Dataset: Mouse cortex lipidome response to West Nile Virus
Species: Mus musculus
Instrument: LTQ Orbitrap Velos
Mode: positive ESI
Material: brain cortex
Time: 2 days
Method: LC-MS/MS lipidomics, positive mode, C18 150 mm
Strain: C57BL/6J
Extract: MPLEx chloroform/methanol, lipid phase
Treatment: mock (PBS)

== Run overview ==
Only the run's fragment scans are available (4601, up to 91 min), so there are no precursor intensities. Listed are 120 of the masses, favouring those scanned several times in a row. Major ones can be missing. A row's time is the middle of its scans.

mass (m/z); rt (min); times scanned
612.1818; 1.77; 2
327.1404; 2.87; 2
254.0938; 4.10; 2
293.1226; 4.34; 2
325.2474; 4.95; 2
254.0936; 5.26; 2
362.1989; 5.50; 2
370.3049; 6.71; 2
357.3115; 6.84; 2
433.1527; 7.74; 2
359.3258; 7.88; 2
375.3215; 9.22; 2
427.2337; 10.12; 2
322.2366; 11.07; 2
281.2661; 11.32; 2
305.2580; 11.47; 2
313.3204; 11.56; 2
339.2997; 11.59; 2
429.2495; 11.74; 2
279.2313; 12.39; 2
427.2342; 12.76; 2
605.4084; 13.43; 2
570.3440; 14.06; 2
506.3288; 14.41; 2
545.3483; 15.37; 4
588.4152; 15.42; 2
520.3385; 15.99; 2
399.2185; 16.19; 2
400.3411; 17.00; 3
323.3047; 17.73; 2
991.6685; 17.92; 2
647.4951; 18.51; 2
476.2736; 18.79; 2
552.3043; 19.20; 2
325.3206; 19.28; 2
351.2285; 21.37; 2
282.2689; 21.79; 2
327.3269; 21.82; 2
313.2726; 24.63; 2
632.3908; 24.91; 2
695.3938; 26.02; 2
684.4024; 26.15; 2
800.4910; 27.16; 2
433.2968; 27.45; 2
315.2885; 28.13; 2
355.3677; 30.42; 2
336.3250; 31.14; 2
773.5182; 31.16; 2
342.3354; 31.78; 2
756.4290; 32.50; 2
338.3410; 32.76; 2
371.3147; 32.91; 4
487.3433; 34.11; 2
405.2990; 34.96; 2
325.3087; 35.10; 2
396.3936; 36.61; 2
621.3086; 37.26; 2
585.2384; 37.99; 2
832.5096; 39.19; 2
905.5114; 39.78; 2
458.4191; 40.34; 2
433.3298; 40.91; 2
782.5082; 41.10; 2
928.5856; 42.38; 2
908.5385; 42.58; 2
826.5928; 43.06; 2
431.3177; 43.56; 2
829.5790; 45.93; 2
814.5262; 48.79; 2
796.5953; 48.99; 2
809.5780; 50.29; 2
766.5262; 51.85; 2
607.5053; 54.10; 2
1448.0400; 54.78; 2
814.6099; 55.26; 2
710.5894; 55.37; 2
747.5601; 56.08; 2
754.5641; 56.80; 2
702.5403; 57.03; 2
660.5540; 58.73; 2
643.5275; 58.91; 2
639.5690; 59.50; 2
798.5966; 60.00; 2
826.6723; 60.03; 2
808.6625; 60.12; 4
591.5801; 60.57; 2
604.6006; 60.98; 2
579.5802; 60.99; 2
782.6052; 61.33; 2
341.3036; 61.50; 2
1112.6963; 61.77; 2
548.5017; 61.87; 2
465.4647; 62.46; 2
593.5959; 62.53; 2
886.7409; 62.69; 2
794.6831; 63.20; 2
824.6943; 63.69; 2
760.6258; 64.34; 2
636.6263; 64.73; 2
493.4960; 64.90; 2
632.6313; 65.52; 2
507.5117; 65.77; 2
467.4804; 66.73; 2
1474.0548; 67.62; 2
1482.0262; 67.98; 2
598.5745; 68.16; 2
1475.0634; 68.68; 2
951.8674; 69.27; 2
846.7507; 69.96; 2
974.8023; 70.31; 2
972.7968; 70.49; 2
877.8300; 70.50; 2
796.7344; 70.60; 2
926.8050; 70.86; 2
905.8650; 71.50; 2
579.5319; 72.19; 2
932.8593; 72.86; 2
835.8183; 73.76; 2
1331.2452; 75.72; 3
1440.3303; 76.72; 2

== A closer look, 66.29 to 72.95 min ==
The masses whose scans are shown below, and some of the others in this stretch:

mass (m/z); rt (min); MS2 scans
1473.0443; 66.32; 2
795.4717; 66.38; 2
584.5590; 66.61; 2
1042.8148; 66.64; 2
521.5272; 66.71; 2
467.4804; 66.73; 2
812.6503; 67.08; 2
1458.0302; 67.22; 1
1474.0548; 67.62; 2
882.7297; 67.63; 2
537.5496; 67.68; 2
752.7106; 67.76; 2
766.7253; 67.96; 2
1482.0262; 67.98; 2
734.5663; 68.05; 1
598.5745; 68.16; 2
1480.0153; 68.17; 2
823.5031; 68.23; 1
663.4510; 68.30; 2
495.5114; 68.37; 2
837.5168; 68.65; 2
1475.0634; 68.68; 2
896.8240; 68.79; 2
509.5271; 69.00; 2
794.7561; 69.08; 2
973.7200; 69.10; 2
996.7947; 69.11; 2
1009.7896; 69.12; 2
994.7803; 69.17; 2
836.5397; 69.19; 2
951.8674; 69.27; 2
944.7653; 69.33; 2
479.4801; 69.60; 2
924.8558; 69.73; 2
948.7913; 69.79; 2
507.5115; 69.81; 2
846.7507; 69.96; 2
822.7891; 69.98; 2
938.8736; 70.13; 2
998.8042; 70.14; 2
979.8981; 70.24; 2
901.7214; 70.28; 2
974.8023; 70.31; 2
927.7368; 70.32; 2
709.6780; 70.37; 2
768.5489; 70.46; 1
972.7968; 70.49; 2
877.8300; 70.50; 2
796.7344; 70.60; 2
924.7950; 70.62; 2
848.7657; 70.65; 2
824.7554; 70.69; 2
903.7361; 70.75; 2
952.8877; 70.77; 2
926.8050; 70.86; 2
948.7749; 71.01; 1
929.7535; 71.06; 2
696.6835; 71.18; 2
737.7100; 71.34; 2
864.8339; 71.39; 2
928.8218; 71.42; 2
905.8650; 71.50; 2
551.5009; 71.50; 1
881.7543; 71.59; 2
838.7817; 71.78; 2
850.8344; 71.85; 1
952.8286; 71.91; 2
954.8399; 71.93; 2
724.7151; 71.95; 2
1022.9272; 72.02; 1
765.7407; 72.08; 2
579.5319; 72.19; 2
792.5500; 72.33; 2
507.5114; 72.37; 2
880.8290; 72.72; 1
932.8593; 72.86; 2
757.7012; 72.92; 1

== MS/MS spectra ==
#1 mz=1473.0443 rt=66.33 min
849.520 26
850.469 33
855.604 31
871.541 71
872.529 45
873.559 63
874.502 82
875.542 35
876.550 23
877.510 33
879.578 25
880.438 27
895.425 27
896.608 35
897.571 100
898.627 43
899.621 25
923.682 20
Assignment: Tentative composition C81H152NO17P2+. This ion alone may not settle the call. Much of the strong signal is not assigned to this ion.

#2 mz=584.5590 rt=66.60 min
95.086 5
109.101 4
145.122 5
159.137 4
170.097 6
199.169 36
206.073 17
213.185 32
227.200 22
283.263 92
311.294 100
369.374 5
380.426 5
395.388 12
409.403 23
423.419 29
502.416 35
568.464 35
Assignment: Ion C36H74NO4+, likely [M+NH4]+ of C36H70O4; structure open.
Fragment ions: 95.086: C7H11+; 109.101: C8H13+; 145.122: C8H17O2+; 159.137: C9H19O2+; 199.169: C12H23O2+; 213.185: C13H25O2+; 227.200: C14H27O2+; 283.263: C18H35O2+; 311.294: C20H39O2+; 369.374: C24H49O2+; 380.426: C26H54N+; 395.388: C26H51O2+; 409.403: C27H53O2+; 423.419: C28H55O2+

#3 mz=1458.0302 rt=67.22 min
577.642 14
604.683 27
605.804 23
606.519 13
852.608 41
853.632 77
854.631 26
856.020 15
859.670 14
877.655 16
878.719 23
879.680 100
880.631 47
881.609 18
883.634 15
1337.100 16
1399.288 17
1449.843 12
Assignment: Tentative composition C81H151O17P2+. This ion alone may not settle the call. Much of the strong signal is not assigned to this ion.

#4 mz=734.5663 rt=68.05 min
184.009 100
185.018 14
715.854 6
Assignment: The ion is C40H81NO8P+.

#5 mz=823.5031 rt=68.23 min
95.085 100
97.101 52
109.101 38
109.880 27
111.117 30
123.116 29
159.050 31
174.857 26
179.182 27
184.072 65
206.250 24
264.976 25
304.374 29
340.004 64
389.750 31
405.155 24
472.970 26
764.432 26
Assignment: Losses from the precursor: C3H9N to 764.432. Small ions: 123.116 C9H15+, 111.117 C8H15+, 109.101 C8H13+, 97.101 C7H13+, 95.085 C7H11+.

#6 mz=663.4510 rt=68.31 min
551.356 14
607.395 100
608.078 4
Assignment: The ion is C42H64O4P+. A better scan would help confirm this.

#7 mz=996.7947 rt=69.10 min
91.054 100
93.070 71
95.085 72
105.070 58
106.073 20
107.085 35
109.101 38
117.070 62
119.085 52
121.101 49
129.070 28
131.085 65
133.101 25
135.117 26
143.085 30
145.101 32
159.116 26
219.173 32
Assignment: Tentative composition C65H106NO6+.
Fragment ions: 91.054: C7H7+; 93.070: C7H9+; 95.085: C7H11+; 105.070: C8H9+; 107.085: C8H11+; 109.101: C8H13+; 117.070: C9H9+; 119.085: C9H11+; 121.101: C9H13+; 129.070: C10H9+; 131.085: C10H11+; 133.101: C10H13+; 135.117: C10H15+; 143.085: C11H11+; 145.101: C11H13+; 159.116: C12H15+; 219.173: C15H23O+

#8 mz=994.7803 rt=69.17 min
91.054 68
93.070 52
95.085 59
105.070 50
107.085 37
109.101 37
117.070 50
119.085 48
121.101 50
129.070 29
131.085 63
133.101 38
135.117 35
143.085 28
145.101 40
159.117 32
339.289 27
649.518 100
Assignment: [M+NH4]+ of TG 62:13, C65H100O6 (rule-based lipid annotation).
Fragment ions: 91.054: C7H7+; 93.070: C7H9+; 95.085: C7H11+; 105.070: C8H9+; 107.085: C8H11+; 109.101: C8H13+; 117.070: C9H9+; 119.085: C9H11+; 121.101: C9H13+; 129.070: C10H9+; 131.085: C10H11+; 133.101: C10H13+; 135.117: C10H15+; 143.085: C11H11+; 145.101: C11H13+; 159.117: C12H15+; 339.289: C21H39O3+; 649.518: C43H69O4+

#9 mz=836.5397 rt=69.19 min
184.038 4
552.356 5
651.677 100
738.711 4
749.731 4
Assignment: The ion is C46H79NO10P+. A better scan would help confirm this. Much of the strong signal is not assigned to this ion.

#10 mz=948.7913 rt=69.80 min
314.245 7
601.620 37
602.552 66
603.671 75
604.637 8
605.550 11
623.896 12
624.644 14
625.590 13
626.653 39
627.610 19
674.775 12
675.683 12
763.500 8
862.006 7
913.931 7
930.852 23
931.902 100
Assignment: Tentative composition C61H104NO6+. The selected precursor is its M+2 isotope peak.

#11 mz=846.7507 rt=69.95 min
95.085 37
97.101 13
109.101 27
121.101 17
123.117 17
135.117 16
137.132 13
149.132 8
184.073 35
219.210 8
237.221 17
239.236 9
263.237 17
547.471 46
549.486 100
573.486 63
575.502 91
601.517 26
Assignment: [M+NH4]+ of TG 50:3, C53H96O6 (rule-based lipid annotation). Only the total of carbons and double bonds is known.
Fragment ions: 95.085: C7H11+; 97.101: C7H13+; 109.101: C8H13+; 121.101: C9H13+; 123.117: C9H15+; 135.117: C10H15+; 137.132: C10H17+; 149.132: C11H17+; 219.210: C16H27+; 237.221: C16H29O+; 239.236: C16H31O+; 263.237: C18H31O+; 547.471: C35H63O4+; 549.486: C35H65O4+; 573.486: C37H65O4+; 575.502: C37H67O4+; 601.517: C39H69O4+

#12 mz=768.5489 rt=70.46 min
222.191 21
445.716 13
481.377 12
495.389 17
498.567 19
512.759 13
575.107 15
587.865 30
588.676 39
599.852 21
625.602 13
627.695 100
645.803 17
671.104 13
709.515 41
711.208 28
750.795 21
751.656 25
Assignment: Tentative composition C43H79NO8P+. A better scan would help confirm this.

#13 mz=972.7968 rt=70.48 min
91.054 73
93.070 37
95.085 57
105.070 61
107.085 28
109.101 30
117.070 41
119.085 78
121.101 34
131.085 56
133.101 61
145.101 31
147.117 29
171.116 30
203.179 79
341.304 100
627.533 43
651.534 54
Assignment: triacylglycerol; TG 60:10; C63H102O6; [M+NH4]+.
Fragment ions: 91.054: C7H7+; 93.070: C7H9+; 95.085: C7H11+; 105.070: C8H9+; 107.085: C8H11+; 109.101: C8H13+; 117.070: C9H9+; 119.085: C9H11+; 121.101: C9H13+; 131.085: C10H11+; 133.101: C10H13+; 145.101: C11H13+; 147.117: C11H15+; 171.116: C13H15+; 203.179: C15H23+; 341.304: C21H41O3+; 627.533: C41H71O4+; 651.534: C43H71O4+

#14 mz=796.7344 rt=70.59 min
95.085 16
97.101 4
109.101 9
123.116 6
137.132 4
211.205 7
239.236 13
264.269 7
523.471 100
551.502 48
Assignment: [M+NH4]+ of TG 46:0, C49H94O6 (rule-based lipid annotation). Sum composition; the individual chains are not resolved.
Fragment ions: 95.085: C7H11+; 97.101: C7H13+; 109.101: C8H13+; 123.116: C9H15+; 137.132: C10H17+; 211.205: C14H27O+; 239.236: C16H31O+; 264.269: C18H34N+; 523.471: C33H63O4+; 551.502: C35H67O4+

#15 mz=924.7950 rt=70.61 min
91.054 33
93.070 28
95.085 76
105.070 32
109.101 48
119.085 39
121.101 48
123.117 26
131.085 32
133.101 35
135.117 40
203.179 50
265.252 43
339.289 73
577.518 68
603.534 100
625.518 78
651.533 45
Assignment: [M+NH4]+ of TG 56:6, C59H102O6 (rule-based lipid annotation). Sum composition; the individual chains are not resolved.
Fragment ions: 91.054: C7H7+; 93.070: C7H9+; 95.085: C7H11+; 105.070: C8H9+; 109.101: C8H13+; 119.085: C9H11+; 121.101: C9H13+; 123.117: C9H15+; 131.085: C10H11+; 133.101: C10H13+; 135.117: C10H15+; 203.179: C15H23+; 265.252: C18H33O+; 339.289: C21H39O3+; 577.518: C37H69O4+; 603.534: C39H71O4+; 625.518: C41H69O4+; 651.533: C43H71O4+

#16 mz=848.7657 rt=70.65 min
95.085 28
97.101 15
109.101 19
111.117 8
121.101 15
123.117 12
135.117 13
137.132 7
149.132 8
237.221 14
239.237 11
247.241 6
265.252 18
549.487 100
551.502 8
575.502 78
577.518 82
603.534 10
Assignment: triacylglycerol; TG 50:2; C53H98O6; [M+NH4]+. Only the total of carbons and double bonds is known.
Fragment ions: 95.085: C7H11+; 97.101: C7H13+; 109.101: C8H13+; 111.117: C8H15+; 121.101: C9H13+; 123.117: C9H15+; 135.117: C10H15+; 137.132: C10H17+; 149.132: C11H17+; 237.221: C16H29O+; 239.237: C16H31O+; 247.241: C18H31+; 265.252: C18H33O+; 549.487: C35H65O4+; 551.502: C35H67O4+; 575.502: C37H67O4+; 577.518: C37H69O4+; 603.534: C39H71O4+

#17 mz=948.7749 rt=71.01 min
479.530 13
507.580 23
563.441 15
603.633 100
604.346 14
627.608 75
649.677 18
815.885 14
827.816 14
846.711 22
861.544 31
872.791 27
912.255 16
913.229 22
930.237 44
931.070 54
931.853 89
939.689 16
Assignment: Tentative composition C57H107NO7P+.

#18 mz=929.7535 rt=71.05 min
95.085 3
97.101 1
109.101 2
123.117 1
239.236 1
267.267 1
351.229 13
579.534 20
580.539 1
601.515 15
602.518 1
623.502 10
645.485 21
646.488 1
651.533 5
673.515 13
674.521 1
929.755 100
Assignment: Tentative composition C59H102NaO6+.
Fragment ions: 95.085: C7H11+; 97.101: C7H13+; 109.101: C8H13+; 123.117: C9H15+; 239.236: C16H31O+; 267.267: C18H35O+; 351.229: C22H32NaO2+; 601.515: C37H70NaO4+; 645.485: C41H66NaO4+; 673.515: C43H70NaO4+; 929.755: C59H102NaO6+ precursor

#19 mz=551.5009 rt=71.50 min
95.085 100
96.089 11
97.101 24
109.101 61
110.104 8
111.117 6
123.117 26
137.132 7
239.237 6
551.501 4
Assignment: The ion is C35H67O4+. Likely class: Glycerolipids.
Fragment ions: 95.085: C7H11+; 97.101: C7H13+; 109.101: C8H13+; 111.117: C8H15+; 123.117: C9H15+; 137.132: C10H17+; 239.237: C16H31O+; 551.501: C35H67O4+ precursor

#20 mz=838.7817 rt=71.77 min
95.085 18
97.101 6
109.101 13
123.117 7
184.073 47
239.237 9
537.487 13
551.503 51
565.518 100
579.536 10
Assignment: Lipid: TG 49:0 (C52H100O6, [M+NH4]+). Only the total of carbons and double bonds is known.
Fragment ions: 95.085: C7H11+; 97.101: C7H13+; 109.101: C8H13+; 123.117: C9H15+; 239.237: C16H31O+; 537.487: C34H65O4+; 551.503: C35H67O4+; 565.518: C36H69O4+; 579.536: C37H71O4+

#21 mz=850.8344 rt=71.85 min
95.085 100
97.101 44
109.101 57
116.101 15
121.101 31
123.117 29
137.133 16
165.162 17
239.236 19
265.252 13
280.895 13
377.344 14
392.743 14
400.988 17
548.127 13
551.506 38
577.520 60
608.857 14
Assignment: Small ions: 137.133 C10H17+, 123.117 C9H15+, 121.101 C9H13+, 109.101 C8H13+, 97.101 C7H13+, 95.085 C7H11+.

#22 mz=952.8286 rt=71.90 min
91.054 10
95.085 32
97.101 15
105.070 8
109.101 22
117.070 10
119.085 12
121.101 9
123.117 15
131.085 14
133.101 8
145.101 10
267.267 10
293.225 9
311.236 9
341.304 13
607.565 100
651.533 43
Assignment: Lipid: TG 58:6 (C61H106O6, [M+NH4]+).
Fragment ions: 91.054: C7H7+; 95.085: C7H11+; 97.101: C7H13+; 105.070: C8H9+; 109.101: C8H13+; 117.070: C9H9+; 119.085: C9H11+; 121.101: C9H13+; 123.117: C9H15+; 131.085: C10H11+; 133.101: C10H13+; 145.101: C11H13+; 267.267: C18H35O+; 293.225: C22H29+; 311.236: C22H31O+; 341.304: C21H41O3+; 607.565: C39H75O4+; 651.533: C43H71O4+

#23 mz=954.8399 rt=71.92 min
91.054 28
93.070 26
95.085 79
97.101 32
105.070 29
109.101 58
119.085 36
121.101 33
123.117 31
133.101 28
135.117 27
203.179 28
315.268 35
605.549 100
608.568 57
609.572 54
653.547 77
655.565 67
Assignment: [M+NH4]+ of TG 58:5, C61H108O6 (rule-based lipid annotation). Only the total of carbons and double bonds is known.
Fragment ions: 91.054: C7H7+; 93.070: C7H9+; 95.085: C7H11+; 97.101: C7H13+; 105.070: C8H9+; 109.101: C8H13+; 119.085: C9H11+; 121.101: C9H13+; 123.117: C9H15+; 133.101: C10H13+; 135.117: C10H15+; 203.179: C15H23+; 315.268: C22H35O+; 605.549: C39H73O4+; 653.547: C43H73O4+; 655.565: C43H75O4+

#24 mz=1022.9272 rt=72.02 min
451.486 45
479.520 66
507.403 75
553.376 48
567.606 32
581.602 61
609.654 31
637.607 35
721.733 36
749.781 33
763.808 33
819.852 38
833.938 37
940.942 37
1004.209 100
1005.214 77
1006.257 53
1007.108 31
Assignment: Tentative composition C63H124NO8+. A better scan would help confirm this.

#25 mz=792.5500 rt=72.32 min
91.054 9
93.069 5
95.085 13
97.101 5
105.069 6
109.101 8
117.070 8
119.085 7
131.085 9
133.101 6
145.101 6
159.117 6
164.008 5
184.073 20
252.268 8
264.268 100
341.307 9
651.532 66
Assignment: The ion is C45H79NO8P+. Likely class: Glycerophospholipids.
Fragment ions: 91.054: C7H7+; 93.069: C7H9+; 95.085: C7H11+; 97.101: C7H13+; 105.069: C8H9+; 109.101: C8H13+; 117.070: C9H9+; 119.085: C9H11+; 131.085: C10H11+; 133.101: C10H13+; 145.101: C11H13+; 159.117: C12H15+; 184.073: C5H15NO4P+; 252.268: C17H34N+; 264.268: C18H34N+

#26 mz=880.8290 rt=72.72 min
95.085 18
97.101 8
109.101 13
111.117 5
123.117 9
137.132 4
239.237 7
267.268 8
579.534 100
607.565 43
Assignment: Lipid: TG 52:0 (C55H106O6, [M+NH4]+). Sum composition; the individual chains are not resolved.
Fragment ions: 95.085: C7H11+; 97.101: C7H13+; 109.101: C8H13+; 111.117: C8H15+; 123.117: C9H15+; 137.132: C10H17+; 239.237: C16H31O+; 267.268: C18H35O+; 579.534: C37H71O4+; 607.565: C39H75O4+

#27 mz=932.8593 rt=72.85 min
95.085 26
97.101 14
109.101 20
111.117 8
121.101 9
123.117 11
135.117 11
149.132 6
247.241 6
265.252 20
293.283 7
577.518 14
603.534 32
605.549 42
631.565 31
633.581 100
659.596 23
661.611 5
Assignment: [M+NH4]+ of TG 56:2, C59H110O6 (rule-based lipid annotation).
Fragment ions: 95.085: C7H11+; 97.101: C7H13+; 109.101: C8H13+; 111.117: C8H15+; 121.101: C9H13+; 123.117: C9H15+; 135.117: C10H15+; 149.132: C11H17+; 247.241: C18H31+; 265.252: C18H33O+; 293.283: C20H37O+; 577.518: C37H69O4+; 603.534: C39H71O4+; 605.549: C39H73O4+; 631.565: C41H75O4+; 633.581: C41H77O4+; 659.596: C43H79O4+; 661.611: C43H81O4+

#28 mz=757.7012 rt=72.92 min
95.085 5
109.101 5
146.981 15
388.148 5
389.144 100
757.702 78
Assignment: Tentative composition C48H94NaO4+. This ion alone may not settle the call. Much of the strong signal is not assigned to this ion.

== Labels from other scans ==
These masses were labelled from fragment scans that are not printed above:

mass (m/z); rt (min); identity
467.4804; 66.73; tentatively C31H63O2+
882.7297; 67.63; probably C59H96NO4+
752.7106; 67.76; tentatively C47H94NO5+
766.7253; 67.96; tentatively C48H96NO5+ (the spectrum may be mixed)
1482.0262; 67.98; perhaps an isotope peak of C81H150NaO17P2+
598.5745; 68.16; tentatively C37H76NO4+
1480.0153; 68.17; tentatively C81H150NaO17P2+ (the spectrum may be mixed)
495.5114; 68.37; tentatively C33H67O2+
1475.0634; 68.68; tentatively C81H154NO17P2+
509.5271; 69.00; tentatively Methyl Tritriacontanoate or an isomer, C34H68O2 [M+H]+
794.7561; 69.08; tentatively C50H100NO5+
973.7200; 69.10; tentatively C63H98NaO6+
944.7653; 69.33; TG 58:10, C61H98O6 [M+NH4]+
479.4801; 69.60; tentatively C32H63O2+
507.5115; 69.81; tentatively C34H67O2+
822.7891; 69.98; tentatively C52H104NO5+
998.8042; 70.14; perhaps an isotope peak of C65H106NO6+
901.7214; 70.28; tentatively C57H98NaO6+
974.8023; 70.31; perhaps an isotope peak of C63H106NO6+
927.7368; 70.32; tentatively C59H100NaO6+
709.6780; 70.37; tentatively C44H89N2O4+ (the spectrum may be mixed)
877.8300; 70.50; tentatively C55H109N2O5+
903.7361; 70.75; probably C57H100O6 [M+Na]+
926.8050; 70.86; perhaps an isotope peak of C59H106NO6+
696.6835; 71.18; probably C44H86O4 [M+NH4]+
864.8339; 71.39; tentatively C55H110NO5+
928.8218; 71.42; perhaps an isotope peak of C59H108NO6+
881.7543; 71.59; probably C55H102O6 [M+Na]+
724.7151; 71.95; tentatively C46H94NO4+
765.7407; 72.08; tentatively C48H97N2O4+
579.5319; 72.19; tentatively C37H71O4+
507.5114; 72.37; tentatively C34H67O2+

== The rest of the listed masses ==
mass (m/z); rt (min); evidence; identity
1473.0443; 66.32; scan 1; tentatively C81H152NO17P2+ (the spectrum may be mixed)
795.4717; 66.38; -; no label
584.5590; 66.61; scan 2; probably C36H70O4 [M+NH4]+
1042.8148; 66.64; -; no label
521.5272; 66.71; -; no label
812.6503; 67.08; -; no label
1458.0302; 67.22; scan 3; tentatively C81H151O17P2+ (the spectrum may be mixed)
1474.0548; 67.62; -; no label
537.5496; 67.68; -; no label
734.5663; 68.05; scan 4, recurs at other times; probably C40H81NO8P+ (perhaps background, or a peak's tail)
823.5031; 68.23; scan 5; no label
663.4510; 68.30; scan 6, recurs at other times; probably C42H64O4P+ (perhaps background, or a peak's tail)
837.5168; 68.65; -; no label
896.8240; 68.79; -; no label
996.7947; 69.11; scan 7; tentatively C65H106NO6+
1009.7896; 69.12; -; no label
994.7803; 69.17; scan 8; TG 62:13, C65H100O6 [M+NH4]+
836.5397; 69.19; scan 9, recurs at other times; probably C46H79NO10P+ (the spectrum may be mixed) (perhaps background, or a peak's tail)
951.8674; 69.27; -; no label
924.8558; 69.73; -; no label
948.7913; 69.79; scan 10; perhaps an isotope peak of C61H104NO6+
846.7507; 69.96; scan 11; TG 50:3, C53H96O6 [M+NH4]+
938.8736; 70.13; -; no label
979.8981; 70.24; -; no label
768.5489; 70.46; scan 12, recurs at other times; tentatively C43H79NO8P+ (perhaps background, or a peak's tail)
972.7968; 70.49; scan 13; TG 60:10, C63H102O6 [M+NH4]+
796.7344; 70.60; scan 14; TG 46:0, C49H94O6 [M+NH4]+
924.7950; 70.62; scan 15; TG 56:6, C59H102O6 [M+NH4]+
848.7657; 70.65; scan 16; TG 50:2, C53H98O6 [M+NH4]+
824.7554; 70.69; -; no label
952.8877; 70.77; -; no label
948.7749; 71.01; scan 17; tentatively C57H107NO7P+
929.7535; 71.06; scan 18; tentatively C59H102NaO6+
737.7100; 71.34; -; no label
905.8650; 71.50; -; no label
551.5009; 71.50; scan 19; C35H67O4+
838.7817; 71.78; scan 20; TG 49:0, C52H100O6 [M+NH4]+
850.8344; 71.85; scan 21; no label
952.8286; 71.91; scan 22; TG 58:6, C61H106O6 [M+NH4]+
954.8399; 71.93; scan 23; TG 58:5, C61H108O6 [M+NH4]+
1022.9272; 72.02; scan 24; tentatively C63H124NO8+
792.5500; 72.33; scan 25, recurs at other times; C45H79NO8P+ (perhaps background, or a peak's tail)
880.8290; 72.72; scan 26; TG 52:0, C55H106O6 [M+NH4]+
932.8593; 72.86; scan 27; TG 56:2, C59H110O6 [M+NH4]+
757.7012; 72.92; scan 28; tentatively C48H94NaO4+ (the spectrum may be mixed)